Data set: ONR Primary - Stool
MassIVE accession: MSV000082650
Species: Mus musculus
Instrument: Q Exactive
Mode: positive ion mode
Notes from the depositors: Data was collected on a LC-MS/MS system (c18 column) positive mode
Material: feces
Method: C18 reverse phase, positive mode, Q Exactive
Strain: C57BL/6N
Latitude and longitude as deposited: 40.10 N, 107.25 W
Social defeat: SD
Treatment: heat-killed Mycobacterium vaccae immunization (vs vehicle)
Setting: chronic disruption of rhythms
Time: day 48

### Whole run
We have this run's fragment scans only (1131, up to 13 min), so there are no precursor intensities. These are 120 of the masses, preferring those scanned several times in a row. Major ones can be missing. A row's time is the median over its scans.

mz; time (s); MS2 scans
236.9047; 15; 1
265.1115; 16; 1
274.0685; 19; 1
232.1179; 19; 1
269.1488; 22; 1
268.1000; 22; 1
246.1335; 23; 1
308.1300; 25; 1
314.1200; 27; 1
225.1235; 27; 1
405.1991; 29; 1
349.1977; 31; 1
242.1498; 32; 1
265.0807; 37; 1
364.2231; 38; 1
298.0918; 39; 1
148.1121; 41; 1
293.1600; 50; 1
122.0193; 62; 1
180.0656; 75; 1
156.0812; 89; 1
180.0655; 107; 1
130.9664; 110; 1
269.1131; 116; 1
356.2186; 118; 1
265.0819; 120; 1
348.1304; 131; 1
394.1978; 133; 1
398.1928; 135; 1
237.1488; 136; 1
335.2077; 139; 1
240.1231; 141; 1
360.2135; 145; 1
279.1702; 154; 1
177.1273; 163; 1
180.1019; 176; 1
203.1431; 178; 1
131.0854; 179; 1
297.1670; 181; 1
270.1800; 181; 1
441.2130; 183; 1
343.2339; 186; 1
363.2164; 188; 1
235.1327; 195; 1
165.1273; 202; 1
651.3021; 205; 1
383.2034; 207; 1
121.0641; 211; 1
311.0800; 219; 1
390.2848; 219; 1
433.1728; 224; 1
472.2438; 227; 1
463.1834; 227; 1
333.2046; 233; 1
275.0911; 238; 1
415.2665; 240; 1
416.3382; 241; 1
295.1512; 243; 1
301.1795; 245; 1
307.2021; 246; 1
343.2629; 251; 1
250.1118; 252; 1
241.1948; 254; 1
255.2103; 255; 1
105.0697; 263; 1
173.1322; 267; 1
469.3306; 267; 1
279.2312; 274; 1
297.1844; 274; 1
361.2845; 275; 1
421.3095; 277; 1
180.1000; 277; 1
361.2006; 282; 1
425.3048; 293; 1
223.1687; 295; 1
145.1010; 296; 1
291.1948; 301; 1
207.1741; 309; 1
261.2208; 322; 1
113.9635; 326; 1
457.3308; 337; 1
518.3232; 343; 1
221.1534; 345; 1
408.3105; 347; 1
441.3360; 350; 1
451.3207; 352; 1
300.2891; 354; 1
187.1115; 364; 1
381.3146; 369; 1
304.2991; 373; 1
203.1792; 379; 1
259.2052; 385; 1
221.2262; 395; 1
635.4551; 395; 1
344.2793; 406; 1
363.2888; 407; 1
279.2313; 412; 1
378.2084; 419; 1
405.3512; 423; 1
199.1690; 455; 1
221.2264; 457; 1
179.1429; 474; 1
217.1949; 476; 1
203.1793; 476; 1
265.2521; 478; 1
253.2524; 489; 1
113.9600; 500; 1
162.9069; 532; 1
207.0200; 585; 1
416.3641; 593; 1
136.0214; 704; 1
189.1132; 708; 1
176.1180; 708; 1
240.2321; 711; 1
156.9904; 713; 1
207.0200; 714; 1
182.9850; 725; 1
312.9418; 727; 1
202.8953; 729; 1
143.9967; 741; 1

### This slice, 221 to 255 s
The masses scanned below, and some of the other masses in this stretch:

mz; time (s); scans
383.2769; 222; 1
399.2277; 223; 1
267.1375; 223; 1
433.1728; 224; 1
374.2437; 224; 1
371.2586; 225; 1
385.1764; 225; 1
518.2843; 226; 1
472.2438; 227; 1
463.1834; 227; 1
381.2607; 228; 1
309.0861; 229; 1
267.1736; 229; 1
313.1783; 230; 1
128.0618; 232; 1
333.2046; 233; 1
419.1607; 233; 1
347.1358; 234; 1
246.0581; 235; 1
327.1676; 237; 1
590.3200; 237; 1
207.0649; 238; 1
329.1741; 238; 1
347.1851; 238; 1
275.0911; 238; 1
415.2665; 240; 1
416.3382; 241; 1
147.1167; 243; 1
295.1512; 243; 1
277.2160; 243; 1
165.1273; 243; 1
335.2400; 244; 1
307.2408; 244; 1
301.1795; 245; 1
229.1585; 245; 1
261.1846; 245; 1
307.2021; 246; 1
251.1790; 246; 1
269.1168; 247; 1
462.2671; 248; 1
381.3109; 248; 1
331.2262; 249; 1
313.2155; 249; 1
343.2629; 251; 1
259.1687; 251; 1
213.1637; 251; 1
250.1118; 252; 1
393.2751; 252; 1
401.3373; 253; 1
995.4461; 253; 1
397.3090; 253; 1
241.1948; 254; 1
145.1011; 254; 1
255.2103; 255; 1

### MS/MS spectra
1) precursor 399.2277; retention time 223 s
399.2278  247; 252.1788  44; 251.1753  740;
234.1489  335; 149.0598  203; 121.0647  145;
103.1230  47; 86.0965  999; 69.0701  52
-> Likely formula C23H30N2O4 ([M+H]+, ion C23H31N2O4+). Confidence 0.99. Likely class: Phenols.
Annotated peaks: 69.0701 C5H9+; 86.0965 C5H12N+; 103.1230 C5H15N2+; 121.0647 C8H9O+; 149.0598 C9H9O2+; 234.1489 C14H20NO2+; 251.1753 C14H23N2O2+; 399.2278 C23H31N2O4+ precursor

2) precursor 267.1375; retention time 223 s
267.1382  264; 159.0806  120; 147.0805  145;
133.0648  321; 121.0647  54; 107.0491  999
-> Composition C18H19O2+; not identified further. Confidence 1.00.
Annotated peaks: 107.0491 C7H7O+; 121.0647 C8H9O+; 133.0648 C9H9O+; 147.0805 C10H11O+; 159.0806 C11H11O+; 267.1382 C18H19O2+ precursor

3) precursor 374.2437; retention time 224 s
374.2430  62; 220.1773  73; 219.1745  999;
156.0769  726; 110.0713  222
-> Likely formula C21H31N3O3 ([M+H]+, ion C21H32N3O3+). Confidence 0.98. Likely class: Carboxylic acids and derivatives.
Ranked candidates for C21H31N3O3 [M+H]+: CC(C)(C)c1cc(CNC(Cc2cnc[nH]2)C(=O)O)cc(C(C)(C)C)c1O (in silico) 0.20; not listed 0.80
Annotated peaks: 110.0713 C5H8N3+; 156.0769 C6H10N3O2+; 219.1745 C15H23O+; 374.2430 C21H32N3O3+ precursor

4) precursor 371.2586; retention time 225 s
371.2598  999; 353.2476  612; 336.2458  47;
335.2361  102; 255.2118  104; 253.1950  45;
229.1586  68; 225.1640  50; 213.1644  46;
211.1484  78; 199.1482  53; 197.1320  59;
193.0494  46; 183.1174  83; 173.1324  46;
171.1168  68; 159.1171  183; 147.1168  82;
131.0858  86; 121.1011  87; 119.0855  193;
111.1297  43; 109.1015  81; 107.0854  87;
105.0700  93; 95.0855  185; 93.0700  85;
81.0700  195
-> Composition C24H35O3+; not identified further. Confidence 0.99. Likely class: Steroids and steroid derivatives.
Annotated peaks: 81.0700 C6H9+; 93.0700 C7H9+; 95.0855 C7H11+; 105.0700 C8H9+; 107.0854 C8H11+; 109.1015 C8H13+; 119.0855 C9H11+; 121.1011 C9H13+; 131.0858 C10H11+; 147.1168 C11H15+; 159.1171 C12H15+; 171.1168 C13H15+; 173.1324 C13H17+; 183.1174 C14H15+; 197.1320 C15H17+; 199.1482 C15H19+; 211.1484 C16H19+; 213.1644 C16H21+; 225.1640 C17H21+; 229.1586 C16H21O+; 253.1950 C19H25+; 255.2118 C19H27+; 335.2361 C24H31O+ loss of 2 H2O; 353.2476 C24H33O2+ loss of H2O; 371.2598 C24H35O3+ precursor

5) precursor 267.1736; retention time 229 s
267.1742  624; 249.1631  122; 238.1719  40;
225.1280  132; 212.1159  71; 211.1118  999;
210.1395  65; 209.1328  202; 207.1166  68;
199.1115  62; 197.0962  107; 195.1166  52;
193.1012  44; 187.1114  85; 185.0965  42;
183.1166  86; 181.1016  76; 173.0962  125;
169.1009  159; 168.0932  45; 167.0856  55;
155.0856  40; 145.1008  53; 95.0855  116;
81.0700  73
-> Composition C19H23O+; not identified further. Confidence 0.99.
Annotated peaks: 81.0700 C6H9+; 95.0855 C7H11+; 145.1008 C11H13+; 155.0856 C12H11+; 167.0856 C13H11+; 169.1009 C13H13+ loss of C6H10O; 173.0962 C12H13O+ loss of C7H10; 181.1016 C14H13+ loss of C5H10O; 183.1166 C14H15+ loss of C5H8O; 185.0965 C13H13O+ loss of C6H10; 187.1114 C13H15O+ loss of C6H8; 193.1012 C15H13+ loss of C4H10O; 195.1166 C15H15+ loss of C4H8O; 197.0962 C14H13O+ loss of C5H10; 199.1115 C14H15O+ loss of C5H8; 207.1166 C16H15+ loss of C3H8O; 209.1328 C16H17+ loss of C3H6O; 211.1118 C15H15O+ loss of C4H8; 225.1280 C16H17O+ loss of C3H6; 249.1631 C19H21+ loss of H2O; 267.1742 C19H23O+ precursor

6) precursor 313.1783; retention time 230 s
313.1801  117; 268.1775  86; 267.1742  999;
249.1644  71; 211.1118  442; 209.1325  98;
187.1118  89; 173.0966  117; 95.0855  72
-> Composition C20H25O3+; not identified further. Confidence 1.00.
Annotated peaks: 95.0855 C7H11+; 173.0966 C12H13O+; 187.1118 C13H15O+; 209.1325 C16H17+; 211.1118 C15H15O+; 249.1644 C19H21+ loss of CH2O2 + H2O; 267.1742 C19H23O+ loss of CH2O2; 313.1801 C20H25O3+ precursor

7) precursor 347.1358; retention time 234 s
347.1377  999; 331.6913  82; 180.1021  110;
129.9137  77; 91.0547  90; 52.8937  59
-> Likely Bindarit, CC(C)(OCc1nn(Cc2ccccc2)c2ccccc12)C(=O)O (C19H20N2O3, [M+Na]+).

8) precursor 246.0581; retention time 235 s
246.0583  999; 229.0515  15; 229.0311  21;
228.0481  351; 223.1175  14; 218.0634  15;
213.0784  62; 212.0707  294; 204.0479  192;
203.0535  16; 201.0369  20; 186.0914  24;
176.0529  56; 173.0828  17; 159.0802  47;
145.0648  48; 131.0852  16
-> Likely formula C13H11NO2S ([M+H]+, ion C13H12NO2S+). Confidence 0.99.
Annotated peaks: 131.0852 C10H11+; 145.0648 C10H9O+; 159.0802 C11H11O+ loss of C2HNOS; 176.0529 C10H10NS+ loss of C3H2O2; 186.0914 C12H12NO+ loss of COS; 201.0369 C12H9OS+ loss of CH3NO; 203.0535 C12H11OS+ loss of HNCO; 204.0479 C11H10NOS+ loss of C2H2O; 212.0707 C13H10NO2+ loss of H2S; 213.0784 C13H11NO2+•; 218.0634 C12H12NOS+ loss of CO; 228.0481 C13H10NOS+ loss of H2O; 229.0311 C13H9O2S+ loss of NH3; 246.0583 C13H12NO2S+ precursor

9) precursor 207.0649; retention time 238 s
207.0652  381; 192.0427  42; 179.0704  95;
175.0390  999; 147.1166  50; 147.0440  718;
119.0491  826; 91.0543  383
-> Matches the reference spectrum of Sinapic acid. Formula C11H12O5, ion [M+H-H2O]+, structure COc1cc(C=CC(=O)O)cc(OC)c1O. (Phenylpropanoids and polyketides / Cinnamic acids and derivatives).
Annotated peaks: 91.0543 C7H7+ benzyl/tropylium; 119.0491 C8H7O+ loss of C3H4O3; 147.0440 C9H7O2+ coumaroyl acylium; 175.0390 C10H7O3+ loss of CH4O; 179.0704 C10H11O3+ loss of CO; 207.0652 C11H11O4+ precursor

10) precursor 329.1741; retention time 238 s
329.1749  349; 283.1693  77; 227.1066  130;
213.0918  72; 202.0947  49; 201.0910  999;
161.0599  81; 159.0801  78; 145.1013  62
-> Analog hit: 1,4a-dimethyl-9-oxo-7-propan-2-yl-3,4,10,10a-tetrahydro-2H-phenanthrene-1-carboxylic acid | CC(C)c1ccc2c(c1)C(=O)CC1C(C)(C(=O)O)CCCC21C | [M+H]+ | delta +13.9793 | +O -H2. So [M+H]+ of C20H24O4. Most simply CH2 oxidized to a carbonyl, position undetermined. The formula is firmer than the structure.
Annotated peaks: 161.0599 C10H9O2+; 201.0910 C13H13O2+; 213.0918 C14H13O2+; 227.1066 C15H15O2+; 283.1693 C19H23O2+ loss of CH2O2; 329.1749 C20H25O4+ precursor

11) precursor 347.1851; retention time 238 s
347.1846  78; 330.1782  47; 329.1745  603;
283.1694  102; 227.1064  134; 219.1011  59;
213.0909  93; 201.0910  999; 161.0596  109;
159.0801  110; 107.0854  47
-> Composition C20H27O5+; not identified further. Confidence 1.00. Likely class: Prenol lipids.
Annotated peaks: 107.0854 C8H11+; 159.0801 C11H11O+; 161.0596 C10H9O2+; 201.0910 C13H13O2+; 213.0909 C14H13O2+; 219.1011 C13H15O3+; 227.1064 C15H15O2+; 283.1694 C19H23O2+ loss of CH2O2 + H2O; 329.1745 C20H25O4+ loss of H2O; 347.1846 C20H27O5+ precursor

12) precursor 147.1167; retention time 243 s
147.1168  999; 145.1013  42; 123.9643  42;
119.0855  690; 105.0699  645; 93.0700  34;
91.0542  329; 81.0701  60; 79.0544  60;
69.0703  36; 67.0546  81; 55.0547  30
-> Composition C11H15+; not identified further. Confidence 1.00.
Annotated peaks: 55.0547 C4H7+ loss of C7H8; 67.0546 C5H7+ loss of C6H8; 69.0703 C5H9+ loss of C6H6; 79.0544 C6H7+ loss of C5H8; 81.0701 C6H9+ loss of C5H6; 91.0542 C7H7+ loss of C4H8; 93.0700 C7H9+ loss of C4H6; 105.0699 C8H9+ loss of C3H6; 119.0855 C9H11+ loss of C2H4; 147.1168 C11H15+ precursor

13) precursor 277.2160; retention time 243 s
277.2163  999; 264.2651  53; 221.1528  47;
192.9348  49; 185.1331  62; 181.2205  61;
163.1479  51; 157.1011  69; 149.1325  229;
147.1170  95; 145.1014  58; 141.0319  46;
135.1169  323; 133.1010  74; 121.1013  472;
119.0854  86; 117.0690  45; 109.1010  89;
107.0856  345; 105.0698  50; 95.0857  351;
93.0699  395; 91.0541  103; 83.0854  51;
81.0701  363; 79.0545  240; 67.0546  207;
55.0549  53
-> Composition C18H29O2+; not identified further. Confidence 1.00.
Annotated peaks: 55.0549 C4H7+; 67.0546 C5H7+; 79.0545 C6H7+; 81.0701 C6H9+; 83.0854 C6H11+; 91.0541 C7H7+; 93.0699 C7H9+; 95.0857 C7H11+; 105.0698 C8H9+; 107.0856 C8H11+; 109.1010 C8H13+; 117.0690 C9H9+; 119.0854 C9H11+; 121.1013 C9H13+; 133.1010 C10H13+; 135.1169 C10H15+; 145.1014 C11H13+; 147.1170 C11H15+; 149.1325 C11H17+; 163.1479 C12H19+; 221.1528 C14H21O2+ loss of C4H8; 277.2163 C18H29O2+ precursor

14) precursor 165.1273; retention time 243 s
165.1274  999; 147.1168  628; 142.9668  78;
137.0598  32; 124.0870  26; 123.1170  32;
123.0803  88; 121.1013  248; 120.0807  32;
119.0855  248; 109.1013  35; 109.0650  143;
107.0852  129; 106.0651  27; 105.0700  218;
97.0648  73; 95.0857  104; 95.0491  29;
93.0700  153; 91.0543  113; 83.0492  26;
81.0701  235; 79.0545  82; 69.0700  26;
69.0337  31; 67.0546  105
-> Composition C11H17O+; not identified further. Confidence 1.00. Likely class: Organooxygen compounds.
Annotated peaks: 67.0546 C5H7+ loss of C6H10O; 69.0337 C4H5O+ loss of C7H12; 69.0700 C5H9+ loss of C6H8O; 79.0545 C6H7+ loss of C5H10O; 81.0701 C6H9+ loss of C5H8O; 83.0492 C5H7O+ loss of C6H10; 91.0543 C7H7+ loss of C4H10O; 93.0700 C7H9+ loss of C4H8O; 95.0491 C6H7O+ loss of C5H10; 95.0857 C7H11+ loss of C4H6O; 97.0648 C6H9O+ loss of C5H8; 105.0700 C8H9+ loss of C3H8O; 107.0852 C8H11+ loss of C3H6O; 109.0650 C7H9O+ loss of C4H8; 109.1013 C8H13+ loss of C3H4O; 119.0855 C9H11+ loss of C2H6O; 121.1013 C9H13+ loss of C2H4O; 123.0803 C8H11O+ loss of C3H6; 123.1170 C9H15+ loss of C2H2O; 147.1168 C11H15+ loss of H2O; 165.1274 C11H17O+ precursor

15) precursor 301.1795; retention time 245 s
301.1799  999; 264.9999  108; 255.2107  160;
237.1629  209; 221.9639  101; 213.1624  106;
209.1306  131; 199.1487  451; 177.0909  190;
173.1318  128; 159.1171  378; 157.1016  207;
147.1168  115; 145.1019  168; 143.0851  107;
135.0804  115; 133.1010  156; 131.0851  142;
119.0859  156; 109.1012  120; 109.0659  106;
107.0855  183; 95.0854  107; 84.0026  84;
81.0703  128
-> Composition C19H25O3+; not identified further. Confidence 0.98.
Annotated peaks: 81.0703 C6H9+; 95.0854 C7H11+; 107.0855 C8H11+; 109.1012 C8H13+; 119.0859 C9H11+; 131.0851 C10H11+; 133.1010 C10H13+; 135.0804 C9H11O+; 143.0851 C11H11+; 145.1019 C11H13+; 147.1168 C11H15+; 157.1016 C12H13+; 159.1171 C12H15+; 173.1318 C13H17+; 177.0909 C11H13O2+; 199.1487 C15H19+; 237.1629 C18H21+ loss of CH2O2 + H2O; 301.1799 C19H25O3+ precursor

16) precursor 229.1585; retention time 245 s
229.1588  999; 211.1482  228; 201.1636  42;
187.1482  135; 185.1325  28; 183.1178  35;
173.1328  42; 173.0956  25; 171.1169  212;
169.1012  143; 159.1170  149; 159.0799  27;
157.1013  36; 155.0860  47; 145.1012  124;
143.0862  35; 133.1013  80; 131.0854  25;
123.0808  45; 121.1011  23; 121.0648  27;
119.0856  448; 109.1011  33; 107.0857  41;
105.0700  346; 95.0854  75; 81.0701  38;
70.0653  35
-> Composition C16H21O+; not identified further. Confidence 1.00.
Annotated peaks: 81.0701 C6H9+; 95.0854 C7H11+; 105.0700 C8H9+; 107.0857 C8H11+; 109.1011 C8H13+; 119.0856 C9H11+; 121.0648 C8H9O+; 121.1011 C9H13+; 123.0808 C8H11O+; 131.0854 C10H11+ loss of C6H10O; 133.1013 C10H13+ loss of C6H8O; 143.0862 C11H11+ loss of C5H10O; 145.1012 C11H13+ loss of C5H8O; 155.0860 C12H11+ loss of C4H10O; 157.1013 C12H13+ loss of C4H8O; 159.0799 C11H11O+ loss of C5H10; 159.1170 C12H15+ loss of C4H6O; 169.1012 C13H13+ loss of C3H8O; 171.1169 C13H15+ loss of C3H6O; 173.0956 C12H13O+ loss of C4H8; 173.1328 C13H17+ loss of C3H4O; 183.1178 C14H15+ loss of C2H6O; 185.1325 C14H17+ loss of C2H4O; 187.1482 C14H19+ loss of C2H2O; 201.1636 C15H21+ loss of CO; 211.1482 C16H19+ loss of H2O; 229.1588 C16H21O+ precursor

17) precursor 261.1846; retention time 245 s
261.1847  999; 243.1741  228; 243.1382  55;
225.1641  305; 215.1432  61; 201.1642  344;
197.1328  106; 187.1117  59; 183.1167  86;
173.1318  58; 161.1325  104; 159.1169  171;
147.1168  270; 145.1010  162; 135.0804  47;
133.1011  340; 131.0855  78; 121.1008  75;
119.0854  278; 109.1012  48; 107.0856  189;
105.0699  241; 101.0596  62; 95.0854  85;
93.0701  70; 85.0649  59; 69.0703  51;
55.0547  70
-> Composition C17H25O2+; not identified further. Confidence 1.00.
Annotated peaks: 55.0547 C4H7+; 69.0703 C5H9+; 85.0649 C5H9O+; 93.0701 C7H9+; 95.0854 C7H11+; 101.0596 C5H9O2+; 105.0699 C8H9+; 107.0856 C8H11+; 109.1012 C8H13+; 119.0854 C9H11+; 121.1008 C9H13+; 131.0855 C10H11+; 133.1011 C10H13+; 135.0804 C9H11O+; 145.1010 C11H13+; 147.1168 C11H15+; 159.1169 C12H15+; 161.1325 C12H17+; 173.1318 C13H17+ loss of C4H8O2; 183.1167 C14H15+; 187.1117 C13H15O+ loss of C4H10O; 197.1328 C15H17+; 201.1642 C15H21+ loss of C2H4O2; 215.1432 C15H19O+ loss of C2H6O; 225.1641 C17H21+ loss of 2 H2O; 243.1741 C17H23O+ loss of H2O; 261.1847 C17H25O2+ precursor

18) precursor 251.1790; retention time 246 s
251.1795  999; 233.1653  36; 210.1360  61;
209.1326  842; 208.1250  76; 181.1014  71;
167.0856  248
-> Composition C19H23+; not identified further. Confidence 1.00.
Annotated peaks: 167.0856 C13H11+ loss of C6H12; 181.1014 C14H13+ loss of C5H10; 209.1326 C16H17+ loss of C3H6; 251.1795 C19H23+ precursor

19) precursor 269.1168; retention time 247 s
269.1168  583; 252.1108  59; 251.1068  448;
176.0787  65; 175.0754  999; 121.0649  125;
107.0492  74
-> Composition C17H17O3+; not identified further. Confidence 1.00.
Annotated peaks: 107.0492 C7H7O+; 121.0649 C8H9O+; 175.0754 C11H11O2+ loss of C6H6O; 251.1068 C17H15O2+ loss of H2O; 269.1168 C17H17O3+ precursor

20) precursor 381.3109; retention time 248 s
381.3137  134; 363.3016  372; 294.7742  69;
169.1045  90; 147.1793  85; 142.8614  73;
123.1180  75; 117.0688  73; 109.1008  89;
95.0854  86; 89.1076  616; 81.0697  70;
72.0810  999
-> Likely formula C22H40N2O3 ([M+H]+, ion C22H41N2O3+). Confidence 0.77.
Ranked candidates for C22H40N2O3 [M+H]+: CCCCCC(O)C=CC1CCC(=O)C1CCCCC(=O)NCCCCN (in silico) 0.11; not listed 0.89
Annotated peaks: 72.0810 C4H10N+; 81.0697 C6H9+; 89.1076 C4H13N2+; 95.0854 C7H11+; 109.1008 C8H13+; 363.3016 C22H39N2O2+ loss of H2O; 381.3137 C22H41N2O3+ precursor

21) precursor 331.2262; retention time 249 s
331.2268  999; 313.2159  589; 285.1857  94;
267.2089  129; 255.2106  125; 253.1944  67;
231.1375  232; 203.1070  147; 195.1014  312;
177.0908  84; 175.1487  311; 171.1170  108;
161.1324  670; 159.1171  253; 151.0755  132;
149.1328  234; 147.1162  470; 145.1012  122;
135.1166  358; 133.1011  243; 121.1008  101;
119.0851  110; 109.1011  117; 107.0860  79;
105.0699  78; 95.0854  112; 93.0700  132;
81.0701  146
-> Composition C21H31O3+; not identified further. Confidence 0.99. Likely class: Steroids and steroid derivatives.
Annotated peaks: 81.0701 C6H9+; 93.0700 C7H9+; 95.0854 C7H11+; 105.0699 C8H9+; 107.0860 C8H11+; 109.1011 C8H13+; 119.0851 C9H11+; 121.1008 C9H13+; 133.1011 C10H13+; 135.1166 C10H15+; 145.1012 C11H13+; 147.1162 C11H15+; 149.1328 C11H17+; 151.0755 C9H11O2+; 159.1171 C12H15+; 161.1324 C12H17+; 171.1170 C13H15+; 175.1487 C13H19+; 177.0908 C11H13O2+; 195.1014 C11H15O3+; 203.1070 C13H15O2+; 231.1375 C15H19O2+; 253.1944 C19H25+ loss of C2H6O3; 255.2106 C19H27+ loss of C2H4O3; 285.1857 C19H25O2+ loss of C2H6O; 313.2159 C21H29O2+ loss of H2O; 331.2268 C21H31O3+ precursor

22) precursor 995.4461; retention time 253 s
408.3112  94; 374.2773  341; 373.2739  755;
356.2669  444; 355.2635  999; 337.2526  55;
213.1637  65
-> Ion formula probably C48H76NaO16S2+. Another ion of the same compound would help confirm this. Confidence 0.58.
Annotated peaks: 213.1637 C16H21+; 373.2739 C24H37O3+

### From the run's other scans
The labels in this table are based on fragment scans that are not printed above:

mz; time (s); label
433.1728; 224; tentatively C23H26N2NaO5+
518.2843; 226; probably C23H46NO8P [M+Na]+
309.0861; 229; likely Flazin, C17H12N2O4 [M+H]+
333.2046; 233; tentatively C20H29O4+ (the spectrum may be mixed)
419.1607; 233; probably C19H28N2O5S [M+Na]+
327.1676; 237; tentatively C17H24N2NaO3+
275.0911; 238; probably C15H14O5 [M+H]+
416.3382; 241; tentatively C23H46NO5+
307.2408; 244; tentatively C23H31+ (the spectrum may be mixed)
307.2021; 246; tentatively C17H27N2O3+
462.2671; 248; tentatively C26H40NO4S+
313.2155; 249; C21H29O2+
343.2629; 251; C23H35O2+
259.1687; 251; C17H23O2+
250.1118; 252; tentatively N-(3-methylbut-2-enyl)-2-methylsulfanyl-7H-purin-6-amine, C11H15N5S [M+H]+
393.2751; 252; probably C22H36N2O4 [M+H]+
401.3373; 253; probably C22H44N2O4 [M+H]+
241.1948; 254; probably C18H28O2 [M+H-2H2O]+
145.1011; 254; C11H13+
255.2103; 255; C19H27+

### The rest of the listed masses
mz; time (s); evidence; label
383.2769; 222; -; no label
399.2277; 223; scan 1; probably C23H30N2O4 [M+H]+
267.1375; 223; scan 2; C18H19O2+
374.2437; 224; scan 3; probably C21H31N3O3 [M+H]+
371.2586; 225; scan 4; C24H35O3+
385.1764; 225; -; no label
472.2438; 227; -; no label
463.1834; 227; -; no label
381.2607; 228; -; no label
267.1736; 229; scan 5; C19H23O+
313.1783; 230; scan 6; C20H25O3+
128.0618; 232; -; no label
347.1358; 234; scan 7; likely Bindarit, C19H20N2O3 [M+Na]+
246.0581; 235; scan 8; probably C13H11NO2S [M+H]+
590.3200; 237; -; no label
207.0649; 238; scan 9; putatively Sinapic acid, C11H12O5 [M+H-H2O]+
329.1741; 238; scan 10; probably C20H24O4 [M+H]+
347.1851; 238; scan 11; C20H27O5+
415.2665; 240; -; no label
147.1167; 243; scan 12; C11H15+
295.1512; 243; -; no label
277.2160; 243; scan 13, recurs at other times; C18H29O2+ (perhaps background, or a peak's tail)
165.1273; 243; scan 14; C11H17O+
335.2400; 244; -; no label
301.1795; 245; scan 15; C19H25O3+
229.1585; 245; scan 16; C16H21O+
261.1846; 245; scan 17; C17H25O2+
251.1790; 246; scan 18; C19H23+
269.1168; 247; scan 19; C17H17O3+
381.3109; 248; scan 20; probably C22H40N2O3 [M+H]+
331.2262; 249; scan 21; C21H31O3+
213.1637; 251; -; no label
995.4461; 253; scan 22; tentatively C48H76NaO16S2+
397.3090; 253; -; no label